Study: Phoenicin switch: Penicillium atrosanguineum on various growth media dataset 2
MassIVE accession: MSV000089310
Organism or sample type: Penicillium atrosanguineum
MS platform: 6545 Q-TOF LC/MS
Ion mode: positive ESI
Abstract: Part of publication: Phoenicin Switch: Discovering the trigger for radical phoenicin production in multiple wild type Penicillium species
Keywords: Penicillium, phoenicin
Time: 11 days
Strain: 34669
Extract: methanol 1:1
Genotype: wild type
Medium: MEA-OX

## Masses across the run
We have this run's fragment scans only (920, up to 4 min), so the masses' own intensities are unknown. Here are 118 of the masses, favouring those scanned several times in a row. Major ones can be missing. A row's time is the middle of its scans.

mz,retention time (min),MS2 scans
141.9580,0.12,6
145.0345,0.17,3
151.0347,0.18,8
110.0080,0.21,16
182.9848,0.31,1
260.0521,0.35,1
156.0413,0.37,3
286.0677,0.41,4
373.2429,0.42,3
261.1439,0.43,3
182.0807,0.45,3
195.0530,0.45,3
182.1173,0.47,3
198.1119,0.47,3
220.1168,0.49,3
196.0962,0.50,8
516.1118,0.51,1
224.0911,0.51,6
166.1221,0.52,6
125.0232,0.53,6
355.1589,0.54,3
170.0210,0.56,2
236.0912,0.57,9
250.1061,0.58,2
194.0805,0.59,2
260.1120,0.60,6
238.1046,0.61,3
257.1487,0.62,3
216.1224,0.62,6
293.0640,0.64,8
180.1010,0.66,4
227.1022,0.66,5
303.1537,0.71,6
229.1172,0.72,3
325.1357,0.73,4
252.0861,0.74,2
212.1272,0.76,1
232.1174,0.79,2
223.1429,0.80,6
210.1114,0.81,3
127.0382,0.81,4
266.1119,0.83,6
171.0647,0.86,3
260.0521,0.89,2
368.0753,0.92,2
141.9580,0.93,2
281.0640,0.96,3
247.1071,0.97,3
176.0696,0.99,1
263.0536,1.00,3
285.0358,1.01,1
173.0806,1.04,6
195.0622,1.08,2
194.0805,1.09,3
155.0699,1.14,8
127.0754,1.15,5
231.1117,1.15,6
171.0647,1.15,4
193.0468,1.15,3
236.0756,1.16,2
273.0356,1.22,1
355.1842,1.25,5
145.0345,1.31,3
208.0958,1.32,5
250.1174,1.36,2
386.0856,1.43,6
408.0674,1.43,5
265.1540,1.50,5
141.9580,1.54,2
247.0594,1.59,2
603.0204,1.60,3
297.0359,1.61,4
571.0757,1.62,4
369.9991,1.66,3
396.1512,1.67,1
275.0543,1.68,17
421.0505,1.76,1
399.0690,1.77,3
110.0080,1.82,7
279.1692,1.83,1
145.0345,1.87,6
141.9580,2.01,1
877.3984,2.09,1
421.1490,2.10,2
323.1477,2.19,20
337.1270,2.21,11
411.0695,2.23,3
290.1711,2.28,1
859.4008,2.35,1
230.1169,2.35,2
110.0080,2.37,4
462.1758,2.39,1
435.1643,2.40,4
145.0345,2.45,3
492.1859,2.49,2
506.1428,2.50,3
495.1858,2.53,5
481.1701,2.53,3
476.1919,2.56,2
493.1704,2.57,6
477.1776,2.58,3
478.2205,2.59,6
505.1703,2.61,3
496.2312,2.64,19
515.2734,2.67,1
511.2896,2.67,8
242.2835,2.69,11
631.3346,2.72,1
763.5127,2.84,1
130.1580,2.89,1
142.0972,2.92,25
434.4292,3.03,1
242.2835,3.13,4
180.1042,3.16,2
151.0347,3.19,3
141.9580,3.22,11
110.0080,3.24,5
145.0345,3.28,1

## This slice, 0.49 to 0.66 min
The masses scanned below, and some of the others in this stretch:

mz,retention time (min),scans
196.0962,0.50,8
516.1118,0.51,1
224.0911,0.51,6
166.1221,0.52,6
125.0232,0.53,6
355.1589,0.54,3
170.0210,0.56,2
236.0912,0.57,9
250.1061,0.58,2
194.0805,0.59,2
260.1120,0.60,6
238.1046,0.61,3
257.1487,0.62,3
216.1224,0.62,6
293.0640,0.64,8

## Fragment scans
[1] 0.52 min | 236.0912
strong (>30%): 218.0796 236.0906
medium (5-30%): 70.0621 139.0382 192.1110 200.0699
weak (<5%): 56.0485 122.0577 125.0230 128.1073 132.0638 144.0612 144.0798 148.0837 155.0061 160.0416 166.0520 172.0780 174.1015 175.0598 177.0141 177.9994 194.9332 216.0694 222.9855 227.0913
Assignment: Likely formula C12H13NO4 ([M+H]+, ion C12H14NO4+). Estimated probability 0.83.
Fragment ions: 125.0230 C6H5O3+; 139.0382 C7H7O3+; 144.0798 C10H10N+; 200.0699 C12H10NO2+; 218.0796 C12H12NO3+; 236.0906 precursor

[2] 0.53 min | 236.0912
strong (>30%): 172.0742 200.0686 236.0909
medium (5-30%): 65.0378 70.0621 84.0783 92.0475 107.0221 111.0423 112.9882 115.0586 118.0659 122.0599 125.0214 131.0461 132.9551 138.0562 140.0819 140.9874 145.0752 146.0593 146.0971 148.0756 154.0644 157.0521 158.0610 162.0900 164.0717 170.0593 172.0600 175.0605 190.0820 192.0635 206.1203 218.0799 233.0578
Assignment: Likely formula C12H13NO4 ([M+H]+, ion C12H14NO4+). Estimated probability 0.92.
Possible structures for C12H13NO4 [M+H]+ (probability): O=C1C=C2C3C4ON5C3CCC5C2(CC4O)O1 (44%); 8-hydroxy-4-(1-hydroxyethyl)quinoline-2-carboxylic acid, CC(O)c1cc(C(=O)O)nc2c1C=CCC2O (8%); 4-(1,3-benzoxazol-2-yl)cyclopentane-1,2,3-triol, OC1CC(c2nc3ccccc3o2)C(O)C1O (3%); not listed (45%)
Fragment ions: 65.0378 C5H5+; 92.0475 C6H6N+; 111.0423 C6H7O2+; 112.9882 C4HO4+; 118.0659 C8H8N+; 122.0599 C7H8NO+; 125.0214 C6H5O3+; 138.0562 C7H8NO2+; 146.0593 C9H8NO+; 146.0971 C10H12N+; 148.0756 C9H10NO+; 154.0644 C11H8N+; 158.0610 C10H8NO+; 162.0900 C10H12NO+; 164.0717 C9H10NO2+; 170.0593 C11H8NO+; 172.0600 C7H10NO4+; 172.0742 C11H10NO+; 192.0635 C10H10NO3+; 200.0686 C12H10NO2+; 218.0799 C12H12NO3+; 236.0909 precursor

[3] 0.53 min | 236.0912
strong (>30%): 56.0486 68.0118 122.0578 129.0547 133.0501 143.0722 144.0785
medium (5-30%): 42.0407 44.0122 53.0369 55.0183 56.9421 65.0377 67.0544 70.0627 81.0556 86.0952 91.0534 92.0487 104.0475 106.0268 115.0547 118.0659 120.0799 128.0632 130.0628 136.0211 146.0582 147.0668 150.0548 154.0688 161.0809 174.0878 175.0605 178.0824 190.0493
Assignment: Likely formula C12H13NO4 ([M+H]+, ion C12H14NO4+). Estimated probability 0.90.
Possible structures for C12H13NO4 [M+H]+ (probability): CCC1(O)C(=O)OCc2c1cc1n(c2=O)CC1 (in silico) (10%); CCC1(O)C(=O)OCc2c1c(C)c1n(c2=O)C1 (3%); not listed (87%)
Fragment ions: 44.0122 CH2NO+; 53.0369 C4H5+; 55.0183 C3H3O+; 56.0486 C3H6N+; 65.0377 C5H5+; 67.0544 C5H7+; 68.0118 C3H2NO+; 91.0534 C7H7+; 92.0487 C6H6N+; 104.0475 C7H6N+; 106.0268 C6H4NO+; 115.0547 C9H7+; 118.0659 C8H8N+; 120.0799 C8H10N+; 129.0547 C6H9O3+; 133.0501 C5H9O4+; 146.0582 C9H8NO+; 150.0548 C8H8NO2+; 190.0493 C10H8NO3+

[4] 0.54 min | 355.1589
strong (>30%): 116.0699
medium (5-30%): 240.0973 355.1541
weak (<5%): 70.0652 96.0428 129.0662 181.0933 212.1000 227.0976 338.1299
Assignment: Likely formula C15H22N4O6 ([M+H]+, ion C15H23N4O6+). Estimated probability 0.95.
Possible structures for C15H22N4O6 [M+H]+ (probability): NC(=O)CCC(NC(=O)C1CCC(=O)N1)C(=O)N1CCCC1C(=O)O (in silico) (22%); not listed (78%)
Fragment ions: 70.0652 C4H8N+; 116.0699 C5H10NO2+; 240.0973 C10H14N3O4+

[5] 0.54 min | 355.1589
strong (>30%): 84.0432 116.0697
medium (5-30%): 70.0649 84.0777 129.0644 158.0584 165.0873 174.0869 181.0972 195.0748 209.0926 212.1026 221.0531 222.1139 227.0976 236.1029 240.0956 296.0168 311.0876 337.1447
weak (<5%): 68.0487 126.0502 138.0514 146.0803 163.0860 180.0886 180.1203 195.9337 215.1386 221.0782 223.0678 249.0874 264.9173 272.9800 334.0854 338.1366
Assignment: Likely formula C15H22N4O6 ([M+H]+, ion C15H23N4O6+). Estimated probability 0.93.
Possible structures for C15H22N4O6 [M+H]+ (probability): NC(=O)CCC(NC(=O)C1CCC(=O)N1)C(=O)N1CCCC1C(=O)O (in silico) (22%); not listed (78%)
Fragment ions: 68.0487 C4H6N+; 70.0649 C4H8N+; 84.0432 C4H6NO+; 116.0697 C5H10NO2+; 129.0644 C5H9N2O2+; 163.0860 C9H11N2O+; 165.0873 C5H13N2O4+; 174.0869 C6H12N3O3+; 181.0972 C9H13N2O2+; 195.0748 C9H11N2O3+; 209.0926 C10H13N2O3+; 212.1026 C9H14N3O3+; 222.1139 C12H16NO3+; 223.0678 C5H11N4O6+; 227.0976 C5H15N4O6+; 236.1029 C11H14N3O3+; 240.0956 C10H14N3O4+; 249.0874 C12H13N2O4+; 338.1366 C15H20N3O6+

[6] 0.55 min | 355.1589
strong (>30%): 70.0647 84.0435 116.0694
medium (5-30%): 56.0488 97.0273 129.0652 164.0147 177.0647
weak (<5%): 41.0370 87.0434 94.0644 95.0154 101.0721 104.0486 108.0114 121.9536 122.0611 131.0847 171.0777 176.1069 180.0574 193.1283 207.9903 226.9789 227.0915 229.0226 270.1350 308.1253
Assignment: Ion formula probably C15H23N4O6+. Estimated probability 0.58.
Possible structures for C15H22N4O6 [M+H]+ (probability): Pglu-glu-pro-amide, NC(=O)C1CCCN1C(=O)C(CCC(=O)O)NC(=O)C1CCC(=O)N1 (32%); not listed (68%)
Fragment ions: 41.0370 C3H5+; 56.0488 C3H6N+; 70.0647 C4H8N+; 84.0435 C4H6NO+; 97.0273 C5H5O2+; 116.0694 C5H10NO2+; 129.0652 C5H9N2O2+; 171.0777 C7H11N2O3+; 177.0647 C9H9N2O2+

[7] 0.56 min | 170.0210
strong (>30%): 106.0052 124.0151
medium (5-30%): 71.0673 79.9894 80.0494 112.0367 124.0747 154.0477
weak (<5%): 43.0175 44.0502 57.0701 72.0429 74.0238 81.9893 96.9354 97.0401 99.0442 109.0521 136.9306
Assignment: Likely formula C3H8NO5P ([M+H]+, ion C3H9NO5P+). Estimated probability 0.93.
Possible structures for C3H8NO5P [M+H]+ (probability): 2-amino-3-phosphonopropionic acid, NC(CP(=O)(O)O)C(=O)O (29%); Glyphosate, O=C(O)CNCP(=O)(O)O (7%); not listed (64%)
Fragment ions: 124.0151 C2H7NO3P+

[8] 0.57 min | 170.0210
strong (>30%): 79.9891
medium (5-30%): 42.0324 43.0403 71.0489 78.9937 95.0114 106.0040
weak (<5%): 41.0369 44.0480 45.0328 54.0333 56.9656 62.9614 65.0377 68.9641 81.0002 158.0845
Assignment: Likely formula C3H8NO5P ([M+H]+, ion C3H9NO5P+). A better scan would help confirm this. Estimated probability 0.87.
Possible structures for C3H8NO5P [M+H]+ (probability): 2-amino-3-phosphonopropionic acid, NC(CP(=O)(O)O)C(=O)O (24%); Glyphosate, O=C(O)CNCP(=O)(O)O (6%); not listed (70%)
Fragment ions: 41.0369 C3H5+; 42.0324 C2H4N+

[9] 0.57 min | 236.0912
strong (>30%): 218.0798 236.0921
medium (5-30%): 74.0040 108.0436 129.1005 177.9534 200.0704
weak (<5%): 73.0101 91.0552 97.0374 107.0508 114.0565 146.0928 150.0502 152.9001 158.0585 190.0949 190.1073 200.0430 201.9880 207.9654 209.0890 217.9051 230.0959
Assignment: Ion formula probably C12H14NO4+. Estimated probability 0.70.
Fragment ions: 91.0552 C7H7+; 108.0436 C6H6NO+; 114.0565 C5H8NO2+; 158.0585 C10H8NO+; 200.0704 C12H10NO2+; 218.0798 C12H12NO3+; 236.0921 precursor

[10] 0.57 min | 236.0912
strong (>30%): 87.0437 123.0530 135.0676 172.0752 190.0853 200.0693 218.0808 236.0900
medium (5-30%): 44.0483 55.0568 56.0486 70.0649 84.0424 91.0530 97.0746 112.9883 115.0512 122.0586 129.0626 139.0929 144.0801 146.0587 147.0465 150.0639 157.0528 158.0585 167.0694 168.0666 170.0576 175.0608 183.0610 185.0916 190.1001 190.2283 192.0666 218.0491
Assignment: Likely formula C12H13NO4 ([M+H]+, ion C12H14NO4+). Estimated probability 0.84.
Possible structures for C12H13NO4 [M+H]+ (probability): O=C1C=C2C3C4ON5C3CCC5C2(CC4O)O1 (8%); 8-hydroxy-4-(1-hydroxyethyl)quinoline-2-carboxylic acid, CC(O)c1cc(C(=O)O)nc2c1C=CCC2O (3%); not listed (89%)
Fragment ions: 44.0483 C2H6N+; 56.0486 C3H6N+; 70.0649 C4H8N+; 84.0424 C4H6NO+; 87.0437 C4H7O2+; 91.0530 C7H7+; 112.9883 C4HO4+; 122.0586 C7H8NO+; 144.0801 C10H10N+; 146.0587 C9H8NO+; 158.0585 C10H8NO+; 167.0694 C9H11O3+; 168.0666 C8H10NO3+; 172.0752 C11H10NO+; 190.0853 C11H12NO2+; 192.0666 C10H10NO3+; 200.0693 C12H10NO2+; 218.0808 C12H12NO3+; 236.0900 precursor

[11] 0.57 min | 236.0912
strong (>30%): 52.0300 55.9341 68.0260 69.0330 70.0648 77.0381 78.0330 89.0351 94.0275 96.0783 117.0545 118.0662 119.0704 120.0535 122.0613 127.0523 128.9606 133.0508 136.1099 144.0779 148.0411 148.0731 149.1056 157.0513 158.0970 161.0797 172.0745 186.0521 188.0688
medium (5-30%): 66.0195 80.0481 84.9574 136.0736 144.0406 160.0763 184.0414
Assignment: Likely formula C12H13NO4 ([M+H]+, ion C12H14NO4+). Estimated probability 0.74.
Fragment ions: 69.0330 C4H5O+; 70.0648 C4H8N+; 77.0381 C6H5+; 78.0330 C5H4N+; 80.0481 C5H6N+; 94.0275 C5H4NO+; 117.0545 C5H9O3+; 118.0662 C8H8N+; 122.0613 C7H8NO+; 127.0523 C10H7+; 133.0508 C5H9O4+; 136.0736 C8H10NO+; 136.1099 C9H14N+; 158.0970 C11H12N+; 160.0763 C10H10NO+; 172.0745 C11H10NO+; 188.0688 C11H10NO2+

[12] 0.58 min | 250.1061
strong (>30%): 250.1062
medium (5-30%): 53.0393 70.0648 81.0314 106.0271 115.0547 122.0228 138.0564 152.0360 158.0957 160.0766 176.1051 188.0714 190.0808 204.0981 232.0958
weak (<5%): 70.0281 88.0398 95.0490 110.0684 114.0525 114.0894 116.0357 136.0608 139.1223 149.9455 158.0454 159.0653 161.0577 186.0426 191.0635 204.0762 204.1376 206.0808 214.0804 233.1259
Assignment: Ion formula probably C13H16NO4+. Estimated probability 0.59.
Fragment ions: 53.0393 C4H5+; 70.0281 C3H4NO+; 70.0648 C4H8N+; 81.0314 C5H5O+; 88.0398 C3H6NO2+; 95.0490 C6H7O+; 106.0271 C6H4NO+; 114.0894 C6H12NO+; 115.0547 C9H7+; 116.0357 C4H6NO3+; 122.0228 C6H4NO2+; 136.0608 C4H10NO4+; 138.0564 C7H8NO2+; 158.0454 C6H8NO4+; 158.0957 C11H12N+; 159.0653 C7H11O4+; 160.0766 C10H10NO+; 161.0577 C10H9O2+; 176.1051 C11H14NO+; 188.0714 C11H10NO2+; 206.0808 C11H12NO3+; 232.0958 C13H14NO3+; 250.1062 precursor

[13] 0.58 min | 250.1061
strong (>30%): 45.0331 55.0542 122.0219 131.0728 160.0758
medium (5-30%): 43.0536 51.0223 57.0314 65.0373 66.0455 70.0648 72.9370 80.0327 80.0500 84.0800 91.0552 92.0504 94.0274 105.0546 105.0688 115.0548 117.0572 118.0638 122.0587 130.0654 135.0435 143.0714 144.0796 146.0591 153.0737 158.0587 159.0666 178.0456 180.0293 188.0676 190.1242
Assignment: Likely formula C13H15NO4 ([M+H]+, ion C13H16NO4+). A better scan would help confirm this. Estimated probability 0.72.
Fragment ions: 43.0536 C3H7+; 45.0331 C2H5O+; 51.0223 C4H3+; 55.0542 C4H7+; 65.0373 C5H5+; 70.0648 C4H8N+; 80.0327 CH6NO3+; 80.0500 C5H6N+; 84.0800 C5H10N+; 91.0552 C7H7+; 92.0504 C6H6N+; 94.0274 C5H4NO+; 105.0546 C4H9O3+; 105.0688 C8H9+; 115.0548 C9H7+; 118.0638 C8H8N+; 122.0219 C6H4NO2+; 122.0587 C7H8NO+; 130.0654 C9H8N+; 135.0435 C8H7O2+; 143.0714 C7H11O3+; 144.0796 C10H10N+; 146.0591 C9H8NO+; 158.0587 C10H8NO+; 160.0758 C10H10NO+; 180.0293 C8H6NO4+

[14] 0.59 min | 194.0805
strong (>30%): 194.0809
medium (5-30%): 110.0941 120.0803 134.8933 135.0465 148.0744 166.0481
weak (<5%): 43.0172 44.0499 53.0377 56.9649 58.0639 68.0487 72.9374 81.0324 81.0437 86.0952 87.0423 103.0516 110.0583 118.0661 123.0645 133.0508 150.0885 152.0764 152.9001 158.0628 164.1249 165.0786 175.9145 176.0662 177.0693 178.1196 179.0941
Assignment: Ion formula C10H12NO3+; adduct and structure open. Estimated probability 0.97.
Possible structures for C10H11NO3 [M+H]+ (probability): N-Formyl-phenylalanine, O=CNC(Cc1ccccc1)C(=O)O (10%); not listed (90%)
Fragment ions: 43.0172 C2H3O+; 44.0499 C2H6N+; 53.0377 C4H5+; 58.0639 C3H8N+; 68.0487 C4H6N+; 81.0324 C5H5O+; 87.0423 C4H7O2+; 110.0583 C6H8NO+; 118.0661 C8H8N+; 120.0803 C8H10N+; 148.0744 C9H10NO+; 166.0481 C8H8NO3+; 194.0809 precursor

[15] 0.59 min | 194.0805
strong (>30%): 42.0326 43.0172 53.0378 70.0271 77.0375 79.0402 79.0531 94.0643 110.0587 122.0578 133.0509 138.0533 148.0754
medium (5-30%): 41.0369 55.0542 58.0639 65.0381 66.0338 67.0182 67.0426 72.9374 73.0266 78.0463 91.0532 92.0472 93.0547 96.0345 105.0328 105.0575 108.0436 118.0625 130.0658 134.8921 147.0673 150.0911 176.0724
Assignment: Likely formula C10H11NO3 ([M+H]+, ion C10H12NO3+). Estimated probability 0.84.
Fragment ions: 41.0369 C3H5+; 42.0326 C2H4N+; 43.0172 C2H3O+; 53.0378 C4H5+; 55.0542 C4H7+; 58.0639 C3H8N+; 65.0381 C5H5+; 66.0338 C4H4N+; 67.0182 C4H3O+; 70.0271 C3H4NO+; 73.0266 C3H5O2+; 77.0375 C6H5+; 79.0402 C2H7O3+; 79.0531 C6H7+; 91.0532 C7H7+; 94.0643 C6H8N+; 105.0328 C7H5O+; 108.0436 C6H6NO+; 110.0587 C6H8NO+; 122.0578 C7H8NO+; 130.0658 C9H8N+; 138.0533 C7H8NO2+; 148.0754 C9H10NO+; 150.0911 C9H12NO+

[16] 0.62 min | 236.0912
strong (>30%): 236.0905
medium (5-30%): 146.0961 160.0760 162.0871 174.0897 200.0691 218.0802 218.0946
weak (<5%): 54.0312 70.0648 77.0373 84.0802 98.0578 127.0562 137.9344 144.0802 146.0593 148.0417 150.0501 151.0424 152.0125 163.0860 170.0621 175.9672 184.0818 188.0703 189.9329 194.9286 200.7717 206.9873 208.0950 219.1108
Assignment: Likely formula C12H13NO4 ([M+H]+, ion C12H14NO4+). Estimated probability 0.79.
Fragment ions: 70.0648 C4H8N+; 77.0373 C6H5+; 84.0802 C5H10N+; 144.0802 C10H10N+; 146.0593 C9H8NO+; 146.0961 C10H12N+; 160.0760 C10H10NO+; 174.0897 C11H12NO+; 188.0703 C11H10NO2+; 200.0691 C12H10NO2+; 218.0802 C12H12NO3+; 236.0905 precursor

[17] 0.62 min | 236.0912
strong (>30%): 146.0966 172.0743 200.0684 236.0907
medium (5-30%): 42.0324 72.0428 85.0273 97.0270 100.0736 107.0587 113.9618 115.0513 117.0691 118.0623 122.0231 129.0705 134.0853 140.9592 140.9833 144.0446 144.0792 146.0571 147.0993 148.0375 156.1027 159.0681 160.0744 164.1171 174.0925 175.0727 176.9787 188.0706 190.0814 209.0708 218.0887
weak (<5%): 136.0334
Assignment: Ion formula C12H14NO4+; adduct and structure open. Estimated probability 0.96.
Fragment ions: 42.0324 C2H4N+; 72.0428 C3H6NO+; 85.0273 C4H5O2+; 97.0270 C5H5O2+; 100.0736 C5H10NO+; 117.0691 C9H9+; 122.0231 C6H4NO2+; 129.0705 C10H9+; 144.0446 C9H6NO+; 144.0792 C10H10N+; 146.0966 C10H12N+; 148.0375 C8H6NO2+; 160.0744 C10H10NO+; 172.0743 C11H10NO+; 174.0925 C11H12NO+; 188.0706 C11H10NO2+; 200.0684 C12H10NO2+; 236.0907 precursor

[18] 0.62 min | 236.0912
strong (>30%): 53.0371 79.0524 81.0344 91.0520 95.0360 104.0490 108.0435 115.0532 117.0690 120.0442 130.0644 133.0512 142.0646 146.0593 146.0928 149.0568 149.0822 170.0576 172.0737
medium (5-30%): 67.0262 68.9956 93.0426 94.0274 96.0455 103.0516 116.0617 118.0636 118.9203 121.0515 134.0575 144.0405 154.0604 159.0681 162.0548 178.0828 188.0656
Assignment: Ion formula probably C12H14NO4+. Estimated probability 0.78.
Fragment ions: 53.0371 C4H5+; 68.9956 C3HO2+; 79.0524 C6H7+; 81.0344 C5H5O+; 94.0274 C5H4NO+; 96.0455 C5H6NO+; 104.0490 C7H6N+; 108.0435 C6H6NO+; 115.0532 C9H7+; 117.0690 C9H9+; 118.0636 C8H8N+; 120.0442 C7H6NO+; 130.0644 C9H8N+; 142.0646 C10H8N+; 146.0593 C9H8NO+; 162.0548 C9H8NO2+; 172.0737 C11H10NO+

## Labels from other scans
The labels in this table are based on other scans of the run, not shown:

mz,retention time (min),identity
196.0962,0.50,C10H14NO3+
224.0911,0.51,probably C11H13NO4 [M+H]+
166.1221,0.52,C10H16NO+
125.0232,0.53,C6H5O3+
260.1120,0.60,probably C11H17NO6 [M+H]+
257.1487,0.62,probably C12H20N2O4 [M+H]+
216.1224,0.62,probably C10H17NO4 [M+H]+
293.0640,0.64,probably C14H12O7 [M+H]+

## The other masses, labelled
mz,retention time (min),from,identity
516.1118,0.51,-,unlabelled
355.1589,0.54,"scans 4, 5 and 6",probably C15H22N4O6 [M+H]+
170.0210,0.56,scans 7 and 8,probably C3H8NO5P [M+H]+
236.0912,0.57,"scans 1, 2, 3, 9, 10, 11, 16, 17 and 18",probably C12H13NO4 [M+H]+
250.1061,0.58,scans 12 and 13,probably C13H15NO4 [M+H]+
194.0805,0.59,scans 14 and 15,probably C10H11NO3 [M+H]+
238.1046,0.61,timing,probably [M+Na]+ of the molecule that gives 216.1224 (C10H17NO4)

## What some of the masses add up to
- At 0.62 min, 2 masses probably come from one molecule, C10H17NO4: 216.1224 [M+H]+ and 238.1046 [M+Na]+.